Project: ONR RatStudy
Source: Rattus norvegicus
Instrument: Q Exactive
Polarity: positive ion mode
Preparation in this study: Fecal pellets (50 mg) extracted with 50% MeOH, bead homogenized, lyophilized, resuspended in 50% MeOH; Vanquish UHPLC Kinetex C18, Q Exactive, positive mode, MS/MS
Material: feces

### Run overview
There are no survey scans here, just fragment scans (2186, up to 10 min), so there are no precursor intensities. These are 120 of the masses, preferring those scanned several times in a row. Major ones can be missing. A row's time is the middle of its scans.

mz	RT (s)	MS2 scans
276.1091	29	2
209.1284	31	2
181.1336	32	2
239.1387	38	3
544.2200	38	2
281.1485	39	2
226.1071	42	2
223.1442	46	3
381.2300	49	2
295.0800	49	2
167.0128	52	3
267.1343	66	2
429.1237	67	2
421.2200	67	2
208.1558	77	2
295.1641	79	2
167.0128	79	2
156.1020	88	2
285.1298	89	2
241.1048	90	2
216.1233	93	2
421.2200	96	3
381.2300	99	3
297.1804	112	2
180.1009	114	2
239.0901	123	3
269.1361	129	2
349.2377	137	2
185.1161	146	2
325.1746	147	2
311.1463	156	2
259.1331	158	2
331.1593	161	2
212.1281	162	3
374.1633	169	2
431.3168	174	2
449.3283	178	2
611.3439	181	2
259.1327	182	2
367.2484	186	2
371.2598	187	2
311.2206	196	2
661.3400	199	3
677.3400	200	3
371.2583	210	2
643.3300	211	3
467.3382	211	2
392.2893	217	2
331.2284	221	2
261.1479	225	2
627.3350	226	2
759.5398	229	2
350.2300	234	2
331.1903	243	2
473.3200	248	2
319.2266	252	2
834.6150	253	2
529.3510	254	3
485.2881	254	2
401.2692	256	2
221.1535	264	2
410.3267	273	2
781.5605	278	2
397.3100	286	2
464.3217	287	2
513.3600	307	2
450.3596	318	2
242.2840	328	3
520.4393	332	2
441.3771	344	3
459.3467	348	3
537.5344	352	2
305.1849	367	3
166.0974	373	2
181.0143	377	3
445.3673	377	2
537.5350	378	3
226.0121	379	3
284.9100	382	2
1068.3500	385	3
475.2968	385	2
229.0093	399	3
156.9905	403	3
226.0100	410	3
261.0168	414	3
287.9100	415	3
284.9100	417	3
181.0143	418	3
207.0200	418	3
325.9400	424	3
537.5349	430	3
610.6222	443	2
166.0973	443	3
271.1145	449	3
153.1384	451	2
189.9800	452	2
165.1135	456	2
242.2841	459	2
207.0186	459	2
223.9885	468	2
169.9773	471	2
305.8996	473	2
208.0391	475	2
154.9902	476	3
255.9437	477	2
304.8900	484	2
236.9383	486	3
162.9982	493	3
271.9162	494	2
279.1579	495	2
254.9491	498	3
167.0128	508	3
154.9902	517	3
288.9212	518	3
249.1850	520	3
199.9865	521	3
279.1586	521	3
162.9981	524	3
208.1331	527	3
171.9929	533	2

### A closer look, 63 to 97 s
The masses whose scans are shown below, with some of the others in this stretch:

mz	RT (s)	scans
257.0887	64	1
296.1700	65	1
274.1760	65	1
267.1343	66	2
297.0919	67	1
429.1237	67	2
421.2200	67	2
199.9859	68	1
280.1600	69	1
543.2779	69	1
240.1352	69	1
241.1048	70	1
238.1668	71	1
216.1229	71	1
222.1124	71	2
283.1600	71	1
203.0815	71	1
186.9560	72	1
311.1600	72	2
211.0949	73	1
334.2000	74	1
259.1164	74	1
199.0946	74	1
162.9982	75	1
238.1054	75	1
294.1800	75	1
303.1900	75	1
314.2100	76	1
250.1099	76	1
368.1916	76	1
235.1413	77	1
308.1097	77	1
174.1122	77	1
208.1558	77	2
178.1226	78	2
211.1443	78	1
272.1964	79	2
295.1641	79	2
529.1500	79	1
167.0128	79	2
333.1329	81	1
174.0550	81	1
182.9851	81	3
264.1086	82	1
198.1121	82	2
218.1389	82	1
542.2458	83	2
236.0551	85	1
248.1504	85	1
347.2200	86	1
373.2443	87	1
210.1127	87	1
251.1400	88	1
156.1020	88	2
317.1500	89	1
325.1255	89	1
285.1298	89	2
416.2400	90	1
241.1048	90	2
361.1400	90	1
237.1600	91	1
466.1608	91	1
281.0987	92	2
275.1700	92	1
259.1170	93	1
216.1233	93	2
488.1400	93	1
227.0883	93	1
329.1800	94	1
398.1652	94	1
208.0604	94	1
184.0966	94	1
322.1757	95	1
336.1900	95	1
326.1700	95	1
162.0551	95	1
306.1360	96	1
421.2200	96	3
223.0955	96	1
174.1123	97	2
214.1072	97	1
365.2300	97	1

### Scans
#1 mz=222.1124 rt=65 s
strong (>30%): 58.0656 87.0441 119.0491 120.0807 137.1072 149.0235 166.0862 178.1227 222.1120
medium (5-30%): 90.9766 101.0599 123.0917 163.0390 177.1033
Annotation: C12H16NO3+; most likely C12H15NO3 as [M+H]+. No structure assigned.
Annotated peaks: 222.1120 = C12H16NO3+ (precursor) | 178.1227 = C11H16NO+ (CO2 lost) | 166.0862 = C9H12NO2+ (C3H4O lost) | 163.0390 = C9H7O3+ (C3H9N lost) | 149.0235 = C8H5O3+ (C4H11N lost) | 120.0807 = C8H10N+ | 119.0491 = C8H7O+ | 101.0599 = C5H9O2+ | 87.0441 = C4H7O2+ | 58.0656 = C3H8N+

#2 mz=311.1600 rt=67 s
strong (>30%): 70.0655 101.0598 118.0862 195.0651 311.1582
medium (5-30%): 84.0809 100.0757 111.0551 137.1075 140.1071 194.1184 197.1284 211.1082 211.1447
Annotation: Composition C15H23N2O5+; not identified further.
Annotated peaks: 311.1582 = C15H23N2O5+ (precursor) | 211.1447 = C11H19N2O2+ | 211.1082 = C10H15N2O3+ | 197.1284 = C10H17N2O2+ | 195.0651 = C10H11O4+ | 194.1184 = C11H16NO2+ | 140.1071 = C8H14NO+ | 137.1075 = C8H13N2+ | 118.0862 = C5H12NO2+ | 111.0551 = C5H7N2O+ | 101.0598 = C5H9O2+ | 100.0757 = C5H10NO+ | 84.0809 = C5H10N+ | 70.0655 = C4H8N+

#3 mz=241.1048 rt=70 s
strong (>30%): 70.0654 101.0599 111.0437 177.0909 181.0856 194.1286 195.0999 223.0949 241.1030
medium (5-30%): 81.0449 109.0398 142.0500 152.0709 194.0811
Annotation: Losses from the precursor: H2O to 223.0949, CH2O2 to 195.0999. Low-mass fragments fit 81.0449 C4H5N2+, 70.0654 C4H8N+. Commonly read as 70.0654 (proline immonium), though other structures fit.

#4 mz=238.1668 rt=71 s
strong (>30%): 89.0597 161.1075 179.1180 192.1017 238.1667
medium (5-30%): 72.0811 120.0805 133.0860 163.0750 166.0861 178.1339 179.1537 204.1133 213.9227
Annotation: Tentative composition C10H24NO5+. The call may need more than this one scan.

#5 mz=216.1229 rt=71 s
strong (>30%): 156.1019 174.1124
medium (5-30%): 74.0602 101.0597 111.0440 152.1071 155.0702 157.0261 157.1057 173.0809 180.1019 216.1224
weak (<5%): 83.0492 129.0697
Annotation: C10H18NO4+; most likely C10H17NO4 as [M+H]+. No structure assigned.
Annotated peaks: 216.1224 = C10H18NO4+ (precursor) | 180.1019 = C10H14NO2+ (2 H2O lost) | 174.1124 = C8H16NO3+ (C2H2O lost) | 173.0809 = C8H13O4+ (C2H5N lost) | 156.1019 = C8H14NO2+ (C2H4O2 lost) | 155.0702 = C8H11O3+ (C2H7NO lost) | 152.1071 = C9H14NO+ (CH2O2 + H2O lost) | 111.0440 = C6H7O2+ | 101.0597 = C5H9O2+ | 83.0492 = C5H7O+ | 74.0602 = C3H8NO+

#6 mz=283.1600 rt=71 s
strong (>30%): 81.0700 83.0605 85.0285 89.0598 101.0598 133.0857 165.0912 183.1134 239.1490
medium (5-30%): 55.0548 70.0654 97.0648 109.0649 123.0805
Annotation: Low-mass fragments fit 83.0605 C4H7N2+, 81.0700 C6H9+, 70.0654 C4H8N+, 55.0548 C4H7+. Commonly read as 70.0654 (proline immonium), though other structures fit.

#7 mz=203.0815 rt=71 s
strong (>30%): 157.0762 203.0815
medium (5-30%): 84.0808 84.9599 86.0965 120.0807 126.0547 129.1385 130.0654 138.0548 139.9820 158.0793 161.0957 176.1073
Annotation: C11H11N2O2+; most likely C11H10N2O2 as [M+H]+. No structure assigned.
Annotated peaks: 203.0815 = C11H11N2O2+ (precursor) | 157.0762 = C10H9N2+ (CH2O2 lost) | 138.0548 = C7H8NO2+ (C4H3N lost) | 130.0654 = C9H8N+ (C2H3NO2 lost) | 126.0547 = C6H8NO2+ (C5H3N lost) | 120.0807 = C8H10N+ (C3HNO2 lost)

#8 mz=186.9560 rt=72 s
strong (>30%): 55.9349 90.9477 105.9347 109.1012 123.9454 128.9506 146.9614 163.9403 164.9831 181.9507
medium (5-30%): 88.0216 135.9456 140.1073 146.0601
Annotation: Reads as inorganic or metal-containing ion.

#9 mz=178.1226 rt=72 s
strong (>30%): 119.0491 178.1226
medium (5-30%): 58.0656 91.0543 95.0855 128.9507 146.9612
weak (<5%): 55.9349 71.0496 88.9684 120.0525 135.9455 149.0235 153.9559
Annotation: [M]+ of C11H16NO; best candidate, uncertain: trimethyl(phenacyl)azanium, C[N+](C)(C)CC(=O)c1ccccc1.
Candidates for C11H16NO [M]+, with the chance of each: trimethyl(phenacyl)azanium, C[N+](C)(C)CC(=O)c1ccccc1: 0.61 | other: 0.39
Annotated peaks: 178.1226 = C11H16NO+ (precursor) | 119.0491 = C8H7O+ (C3H9N lost) | 95.0855 = C7H11+ (C4H5NO lost) | 91.0543 = C7H7+ (C4H9NO lost) | 71.0496 = C4H7O+ | 58.0656 = C3H8N+

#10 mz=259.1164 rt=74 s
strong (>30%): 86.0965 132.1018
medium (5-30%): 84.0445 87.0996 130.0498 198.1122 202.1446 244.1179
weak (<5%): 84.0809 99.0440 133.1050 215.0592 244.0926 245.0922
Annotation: Low-mass fragments fit 86.0965 C5H12N+, 84.0445 C4H6NO+. Commonly read as 86.0965 (leucine or isoleucine immonium), 84.0445 (glutamate or glutamine fragment), though other structures fit.

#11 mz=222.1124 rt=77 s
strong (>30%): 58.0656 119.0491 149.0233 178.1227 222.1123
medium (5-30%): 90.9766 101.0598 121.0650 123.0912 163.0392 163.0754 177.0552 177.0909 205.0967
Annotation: C12H16NO3+; most likely C12H15NO3 as [M+H]+. No structure assigned.
Annotated peaks: 222.1123 = C12H16NO3+ (precursor) | 178.1227 = C11H16NO+ (CO2 lost) | 177.0909 = C11H13O2+ (CH3NO lost) | 177.0552 = C10H9O3+ (C2H7N lost) | 163.0754 = C10H11O2+ (C2H5NO lost) | 163.0392 = C9H7O3+ (C3H9N lost) | 149.0233 = C8H5O3+ (C4H11N lost) | 121.0650 = C8H9O+ | 119.0491 = C8H7O+ | 101.0598 = C5H9O2+ | 58.0656 = C3H8N+

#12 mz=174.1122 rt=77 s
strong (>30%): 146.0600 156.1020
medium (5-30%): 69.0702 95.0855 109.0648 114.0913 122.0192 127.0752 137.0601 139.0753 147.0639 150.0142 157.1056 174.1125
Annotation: Composition C8H16NO3+; not identified further.
Annotated peaks: 174.1125 = C8H16NO3+ (precursor) | 156.1020 = C8H14NO2+ (H2O lost) | 139.0753 = C8H11O2+ (H2O + NH3 lost) | 127.0752 = C7H11O2+ (CH5NO lost) | 114.0913 = C6H12NO+ (C2H4O2 lost) | 109.0648 = C7H9O+ | 95.0855 = C7H11+ (CH5NO3 lost) | 69.0702 = C5H9+

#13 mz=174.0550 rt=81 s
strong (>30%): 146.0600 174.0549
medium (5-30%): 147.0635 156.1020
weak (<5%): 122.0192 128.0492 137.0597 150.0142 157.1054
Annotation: C10H8NO2+; most likely C10H7NO2 as [M+H]+. No structure assigned.
Candidates for C10H7NO2 [M+H]+, with the chance of each: 2-quinolinecarboxylic acid, O=C(O)c1ccc2ccccc2n1: 0.48 | other: 0.52
Annotated peaks: 174.0549 = C10H8NO2+ (precursor) | 146.0600 = C9H8NO+ (CO lost)

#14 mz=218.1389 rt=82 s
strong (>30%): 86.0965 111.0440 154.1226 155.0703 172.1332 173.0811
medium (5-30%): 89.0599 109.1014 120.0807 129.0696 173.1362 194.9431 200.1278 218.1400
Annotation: Composition C10H20NO4+; not identified further. Likely class: Carboxylic acids and derivatives.
Annotated peaks: 218.1400 = C10H20NO4+ (precursor) | 200.1278 = C10H18NO3+ (H2O lost) | 173.0811 = C8H13O4+ (C2H7N lost) | 172.1332 = C9H18NO2+ (CH2O2 lost) | 155.0703 = C8H11O3+ | 154.1226 = C9H16NO+ (CH2O2 + H2O lost) | 129.0696 = C10H9+ | 120.0807 = C8H10N+ | 111.0440 = C6H7O2+ | 109.1014 = C8H13+ | 89.0599 = C4H9O2+ | 86.0965 = C5H12N+

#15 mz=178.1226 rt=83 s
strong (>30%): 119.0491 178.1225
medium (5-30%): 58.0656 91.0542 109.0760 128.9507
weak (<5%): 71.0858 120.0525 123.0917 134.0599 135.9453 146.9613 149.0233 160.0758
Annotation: C11H16NO+; most likely C11H15NO as [M+H]+. No structure assigned.
Annotated peaks: 178.1225 = C11H16NO+ (precursor) | 134.0599 = C8H8NO+ (C3H8 lost) | 119.0491 = C8H7O+ (C3H9N lost) | 91.0542 = C7H7+ (C4H9NO lost) | 71.0858 = C5H11+ | 58.0656 = C3H8N+

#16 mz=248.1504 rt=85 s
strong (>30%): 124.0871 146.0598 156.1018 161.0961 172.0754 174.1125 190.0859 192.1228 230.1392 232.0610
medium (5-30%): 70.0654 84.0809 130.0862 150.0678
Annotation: Losses from the precursor: H2O to 230.1392. Low-mass fragments fit 84.0809 C5H10N+, 70.0654 C4H8N+. Commonly read as 84.0809 (lysine or pipecolate immonium), 70.0654 (proline immonium), though other structures fit.

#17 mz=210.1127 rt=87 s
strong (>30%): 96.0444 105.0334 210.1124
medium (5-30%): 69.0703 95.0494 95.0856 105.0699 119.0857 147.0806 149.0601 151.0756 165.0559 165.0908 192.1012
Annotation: C11H16NO3+; most likely C11H15NO3 as [M+H]+. No structure assigned.
Annotated peaks: 210.1124 = C11H16NO3+ (precursor) | 192.1012 = C11H14NO2+ (H2O lost) | 165.0908 = C10H13O2+ (CH3NO lost) | 151.0756 = C9H11O2+ (C2H5NO lost) | 149.0601 = C9H9O2+ (C2H7NO lost) | 147.0806 = C10H11O+ (CH5NO2 lost) | 119.0857 = C9H11+ (C2H5NO3 lost) | 105.0699 = C8H9+ | 105.0334 = C7H5O+ | 96.0444 = C5H6NO+ | 95.0856 = C7H11+ | 95.0494 = C6H7O+ | 69.0703 = C5H9+

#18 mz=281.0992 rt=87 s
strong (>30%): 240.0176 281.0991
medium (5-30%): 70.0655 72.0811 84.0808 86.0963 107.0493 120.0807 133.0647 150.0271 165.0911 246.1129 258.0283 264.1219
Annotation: Low-mass fragments fit 120.0807 C8H10N+, 86.0963 C5H12N+, 84.0808 C5H10N+, 72.0811 C4H10N+, 70.0655 C4H8N+. Commonly read as 120.0807 (phenylalanine immonium), 86.0963 (leucine or isoleucine immonium), 84.0808 (lysine or pipecolate immonium), though other structures fit.

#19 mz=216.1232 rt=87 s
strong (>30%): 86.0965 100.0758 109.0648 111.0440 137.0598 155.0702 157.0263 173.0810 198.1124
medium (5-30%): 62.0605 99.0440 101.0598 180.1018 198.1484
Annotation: Composition C10H18NO4+; not identified further.
Annotated peaks: 198.1124 = C10H16NO3+ (H2O lost) | 180.1018 = C10H14NO2+ (2 H2O lost) | 173.0810 = C8H13O4+ (C2H5N lost) | 155.0702 = C8H11O3+ (C2H7NO lost) | 137.0598 = C8H9O2+ | 111.0440 = C6H7O2+ | 109.0648 = C7H9O+ | 101.0598 = C5H9O2+ | 100.0758 = C5H10NO+ | 99.0440 = C5H7O2+ | 86.0965 = C5H12N+ | 62.0605 = C2H8NO+

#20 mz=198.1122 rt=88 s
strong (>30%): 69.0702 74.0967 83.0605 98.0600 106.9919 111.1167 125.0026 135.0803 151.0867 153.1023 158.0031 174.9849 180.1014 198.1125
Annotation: Tentative composition C10H16NO3+.
Annotated peaks: 198.1125 = C10H16NO3+ (precursor) | 180.1014 = C10H14NO2+ (H2O lost) | 135.0803 = C9H11O+ (CH5NO2 lost) | 111.1167 = C8H15+ (C2HNO3 lost) | 98.0600 = C5H8NO+ | 74.0967 = C4H12N+ | 69.0702 = C5H9+

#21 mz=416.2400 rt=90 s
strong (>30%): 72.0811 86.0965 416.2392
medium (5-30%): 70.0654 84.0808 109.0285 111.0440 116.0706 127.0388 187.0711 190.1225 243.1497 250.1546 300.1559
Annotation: Low-mass fragments fit 116.0706 C5H10NO2+, 86.0965 C5H12N+, 84.0808 C5H10N+, 72.0811 C4H10N+, 70.0654 C4H8N+. Commonly read as 86.0965 (leucine or isoleucine immonium), 70.0654 (proline immonium), though other structures fit. Tentative formulas, best first: C19H34N3O7+ 0.11.

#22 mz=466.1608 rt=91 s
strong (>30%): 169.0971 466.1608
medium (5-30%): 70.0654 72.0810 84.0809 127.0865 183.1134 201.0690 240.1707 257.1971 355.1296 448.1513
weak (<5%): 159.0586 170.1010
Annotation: Losses from the precursor: H2O to 448.1513. Low-mass fragments fit 84.0809 C5H10N+, 72.0810 C4H10N+, 70.0654 C4H8N+. Commonly read as 70.0654 (proline immonium), though other structures fit. Tentative formulas, best first: C19H29N3NaO7S+ 0.09.

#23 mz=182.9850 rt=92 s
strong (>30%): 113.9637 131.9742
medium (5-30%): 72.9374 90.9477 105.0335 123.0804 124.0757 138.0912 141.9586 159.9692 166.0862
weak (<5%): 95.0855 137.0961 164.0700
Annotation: Reads as inorganic or metal-containing ion.

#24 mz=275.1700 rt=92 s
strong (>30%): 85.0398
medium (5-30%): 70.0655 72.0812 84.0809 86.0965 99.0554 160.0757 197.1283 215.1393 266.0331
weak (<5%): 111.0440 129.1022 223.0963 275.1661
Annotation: Low-mass fragments fit 99.0554 C4H7N2O+, 86.0965 C5H12N+, 85.0398 C3H5N2O+, 84.0809 C5H10N+, 72.0812 C4H10N+, 70.0655 C4H8N+. Tentative formulas, best first: C11H23N4O4+ 0.10.

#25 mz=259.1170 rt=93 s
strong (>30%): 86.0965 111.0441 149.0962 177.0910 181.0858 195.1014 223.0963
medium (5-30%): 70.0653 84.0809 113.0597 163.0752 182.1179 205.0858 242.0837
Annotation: Losses from the precursor: 2 H2O to 223.0963, 3 H2O to 205.0858, CH2O2 + H2O to 195.1014, C6H10O4 to 113.0597. Low-mass fragments fit 86.0965 C5H12N+, 84.0809 C5H10N+, 70.0653 C4H8N+. Commonly read as 86.0965 (leucine or isoleucine immonium), 84.0809 (lysine or pipecolate immonium), 70.0653 (proline immonium), though other structures fit.

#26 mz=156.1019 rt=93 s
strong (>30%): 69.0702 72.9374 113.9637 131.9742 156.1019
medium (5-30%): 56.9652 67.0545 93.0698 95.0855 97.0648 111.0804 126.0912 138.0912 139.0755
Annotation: Composition C8H14NO2+; not identified further.

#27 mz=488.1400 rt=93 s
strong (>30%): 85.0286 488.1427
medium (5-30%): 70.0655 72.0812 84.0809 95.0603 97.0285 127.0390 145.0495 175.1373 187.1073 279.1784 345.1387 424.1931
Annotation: Tentative composition C20H26NO13+.
Annotated peaks: 488.1427 = C20H26NO13+ (precursor) | 145.0495 = C6H9O4+ | 127.0390 = C6H7O3+ | 97.0285 = C5H5O2+ | 85.0286 = C4H5O2+ | 84.0809 = C5H10N+ | 72.0812 = C4H10N+ | 70.0655 = C4H8N+

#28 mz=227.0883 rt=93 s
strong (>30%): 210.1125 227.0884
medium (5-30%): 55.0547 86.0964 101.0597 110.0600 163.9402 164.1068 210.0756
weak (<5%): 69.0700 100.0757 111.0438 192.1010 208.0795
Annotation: Composition C9H16NaO5+; not identified further. This ion alone may not settle the call. Much of the strong signal is not assigned to this ion.

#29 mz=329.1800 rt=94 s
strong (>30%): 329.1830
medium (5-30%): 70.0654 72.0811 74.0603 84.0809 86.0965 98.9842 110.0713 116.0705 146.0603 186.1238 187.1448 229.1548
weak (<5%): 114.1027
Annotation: C14H25N4O5+; most likely C14H24N4O5 as [M+H]+. No structure assigned. A better scan would help confirm this.
Candidates for C14H24N4O5 [M+H]+, with the chance of each: Asn-Val-Pro, CC(C)C(NC(=O)C(N)CC(N)=O)C(=O)N1CCCC1C(=O)O: 0.48 | other: 0.52
Annotated peaks: 329.1830 = C14H25N4O5+ (precursor) | 229.1548 = C11H21N2O3+ | 187.1448 = C9H19N2O2+ | 186.1238 = C8H16N3O2+ | 146.0603 = C9H8NO+ | 116.0705 = C5H10NO2+ | 114.1027 = C5H12N3+ | 110.0713 = C5H8N3+ | 86.0965 = C5H12N+ | 84.0809 = C5H10N+ | 74.0603 = C3H8NO+ | 72.0811 = C4H10N+ | 70.0654 = C4H8N+

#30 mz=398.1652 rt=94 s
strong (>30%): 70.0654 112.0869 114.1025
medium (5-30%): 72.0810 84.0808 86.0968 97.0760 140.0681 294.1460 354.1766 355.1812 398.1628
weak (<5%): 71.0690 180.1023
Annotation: Losses from the precursor: CO2 to 354.1766. Low-mass fragments fit 97.0760 C5H9N2+, 86.0968 C5H12N+, 84.0808 C5H10N+, 72.0810 C4H10N+, 70.0654 C4H8N+. Commonly read as 70.0654 (proline immonium), though other structures fit. Tentative formulas, best first: C20H24N5O2S+ 0.16.

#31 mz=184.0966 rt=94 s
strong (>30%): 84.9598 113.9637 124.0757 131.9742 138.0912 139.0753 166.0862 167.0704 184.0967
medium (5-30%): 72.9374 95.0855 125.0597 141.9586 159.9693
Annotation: C9H14NO3+; most likely C9H13NO3 as [M+H]+. No structure assigned.
Annotated peaks: 184.0967 = C9H14NO3+ (precursor) | 167.0704 = C9H11O3+ (NH3 lost) | 166.0862 = C9H12NO2+ (H2O lost) | 139.0753 = C8H11O2+ (CH3NO lost) | 138.0912 = C8H12NO+ (CH2O2 lost) | 125.0597 = C7H9O2+ (C2H5NO lost) | 124.0757 = C7H10NO+ (C2H4O2 lost) | 95.0855 = C7H11+ (C2H3NO3 lost)

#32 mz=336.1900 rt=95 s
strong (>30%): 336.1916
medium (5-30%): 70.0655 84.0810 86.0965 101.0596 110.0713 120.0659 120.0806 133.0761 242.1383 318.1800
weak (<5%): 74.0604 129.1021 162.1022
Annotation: Tentative composition C17H26N3O4+. A better scan would help confirm this.
Annotated peaks: 336.1916 = C17H26N3O4+ (precursor) | 318.1800 = C17H24N3O3+ (H2O lost) | 242.1383 = C12H20NO4+ (C5H6N2 lost) | 162.1022 = C9H12N3+ | 133.0761 = C8H9N2+ | 129.1021 = C6H13N2O+ | 120.0806 = C8H10N+ | 120.0659 = C4H10NO3+ | 110.0713 = C5H8N3+ | 101.0596 = C5H9O2+ | 86.0965 = C5H12N+ | 84.0810 = C5H10N+ | 74.0604 = C3H8NO+ | 70.0655 = C4H8N+

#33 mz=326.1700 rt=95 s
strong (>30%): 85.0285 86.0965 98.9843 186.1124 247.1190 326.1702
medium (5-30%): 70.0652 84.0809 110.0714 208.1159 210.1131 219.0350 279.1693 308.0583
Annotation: Low-mass fragments fit 86.0965 C5H12N+, 85.0285 C4H5O2+, 84.0809 C5H10N+, 70.0652 C4H8N+. Commonly read as 86.0965 (leucine or isoleucine immonium), 84.0809 (lysine or pipecolate immonium), 70.0652 (proline immonium), though other structures fit.

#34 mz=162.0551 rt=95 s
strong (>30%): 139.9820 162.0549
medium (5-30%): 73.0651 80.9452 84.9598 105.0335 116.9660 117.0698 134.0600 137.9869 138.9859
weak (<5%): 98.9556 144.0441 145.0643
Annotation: Composition C9H8NO2+; not identified further. A better scan would help confirm this. Much of the strong signal is not assigned to this ion.

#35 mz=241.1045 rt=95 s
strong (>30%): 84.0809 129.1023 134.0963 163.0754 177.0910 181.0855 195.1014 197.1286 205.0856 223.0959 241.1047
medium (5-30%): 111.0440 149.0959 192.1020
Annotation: Low-mass fragments fit 134.0963 C9H12N+, 84.0809 C5H10N+. Commonly read as 84.0809 (lysine or pipecolate immonium), though other structures fit.

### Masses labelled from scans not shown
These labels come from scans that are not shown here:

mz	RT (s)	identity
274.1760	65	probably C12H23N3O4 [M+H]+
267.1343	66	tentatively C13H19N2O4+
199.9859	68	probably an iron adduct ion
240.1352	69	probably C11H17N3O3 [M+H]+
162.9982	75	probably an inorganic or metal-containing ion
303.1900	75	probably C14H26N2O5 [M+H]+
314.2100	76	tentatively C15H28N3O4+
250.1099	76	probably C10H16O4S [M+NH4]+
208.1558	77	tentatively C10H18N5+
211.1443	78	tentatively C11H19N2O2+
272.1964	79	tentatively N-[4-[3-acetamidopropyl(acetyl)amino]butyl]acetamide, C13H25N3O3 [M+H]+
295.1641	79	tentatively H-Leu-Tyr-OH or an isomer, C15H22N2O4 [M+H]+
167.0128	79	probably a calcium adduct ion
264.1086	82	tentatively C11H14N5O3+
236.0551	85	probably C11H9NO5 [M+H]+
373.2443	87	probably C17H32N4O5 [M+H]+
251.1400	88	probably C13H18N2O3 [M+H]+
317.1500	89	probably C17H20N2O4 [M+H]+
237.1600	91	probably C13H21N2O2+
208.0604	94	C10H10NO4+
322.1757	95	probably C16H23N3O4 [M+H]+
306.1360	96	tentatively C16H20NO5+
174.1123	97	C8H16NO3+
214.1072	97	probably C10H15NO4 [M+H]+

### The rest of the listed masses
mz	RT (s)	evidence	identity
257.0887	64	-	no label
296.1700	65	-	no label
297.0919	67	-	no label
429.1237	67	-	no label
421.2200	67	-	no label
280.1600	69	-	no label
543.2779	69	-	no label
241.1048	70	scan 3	no label
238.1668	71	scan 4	tentatively C10H24NO5+
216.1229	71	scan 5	probably C10H17NO4 [M+H]+
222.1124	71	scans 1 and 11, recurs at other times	probably C12H15NO3 [M+H]+ (perhaps background, or a peak's tail)
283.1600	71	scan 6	no label
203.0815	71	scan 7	probably C11H10N2O2 [M+H]+
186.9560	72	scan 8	probably an inorganic or metal-containing ion
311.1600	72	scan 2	C15H23N2O5+
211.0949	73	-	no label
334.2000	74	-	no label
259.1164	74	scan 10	no label
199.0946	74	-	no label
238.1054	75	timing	probably [M+Na]+ of the molecule that gives 216.1229 (C10H17NO4)
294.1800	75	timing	probably [M+Na]+ of the molecule that gives 272.1964 (C13H25N3O3)
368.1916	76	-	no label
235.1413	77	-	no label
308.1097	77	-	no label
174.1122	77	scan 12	C8H16NO3+
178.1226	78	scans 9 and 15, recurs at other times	tentatively trimethyl(phenacyl)azanium, C11H16NO [M]+ (perhaps background, or a peak's tail)
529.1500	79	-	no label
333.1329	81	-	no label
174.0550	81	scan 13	probably C10H7NO2 [M+H]+
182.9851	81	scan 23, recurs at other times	probably an inorganic or metal-containing ion (perhaps background, or a peak's tail)
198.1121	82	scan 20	tentatively C10H16NO3+
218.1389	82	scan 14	C10H20NO4+
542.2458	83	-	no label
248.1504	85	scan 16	no label
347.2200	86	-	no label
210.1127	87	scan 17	probably C11H15NO3 [M+H]+
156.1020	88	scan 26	probably C8H14NO2+
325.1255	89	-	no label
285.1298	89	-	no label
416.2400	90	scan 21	no label
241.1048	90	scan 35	no label
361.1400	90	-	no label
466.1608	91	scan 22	no label
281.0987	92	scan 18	no label
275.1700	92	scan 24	no label
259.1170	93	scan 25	no label
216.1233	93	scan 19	C10H18NO4+
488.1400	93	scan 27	tentatively C20H26NO13+
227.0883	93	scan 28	probably C9H16NaO5+ (the spectrum may be mixed)
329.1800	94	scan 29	probably C14H24N4O5 [M+H]+
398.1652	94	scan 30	no label
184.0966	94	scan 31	probably C9H13NO3 [M+H]+
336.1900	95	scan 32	tentatively C17H26N3O4+
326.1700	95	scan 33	no label
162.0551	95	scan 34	probably C9H8NO2+ (the spectrum may be mixed)
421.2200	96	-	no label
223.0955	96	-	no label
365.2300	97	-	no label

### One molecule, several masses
- At 71 s, 2 masses probably come from one molecule, C10H17NO4: 216.1229 [M+H]+ and 238.1054 [M+Na]+.
- At 79 s, 2 masses probably come from one molecule, tentatively N-[4-[3-acetamidopropyl(acetyl)amino]butyl]acetamide (C13H25N3O3): 272.1964 [M+H]+ and 294.1800 [M+Na]+.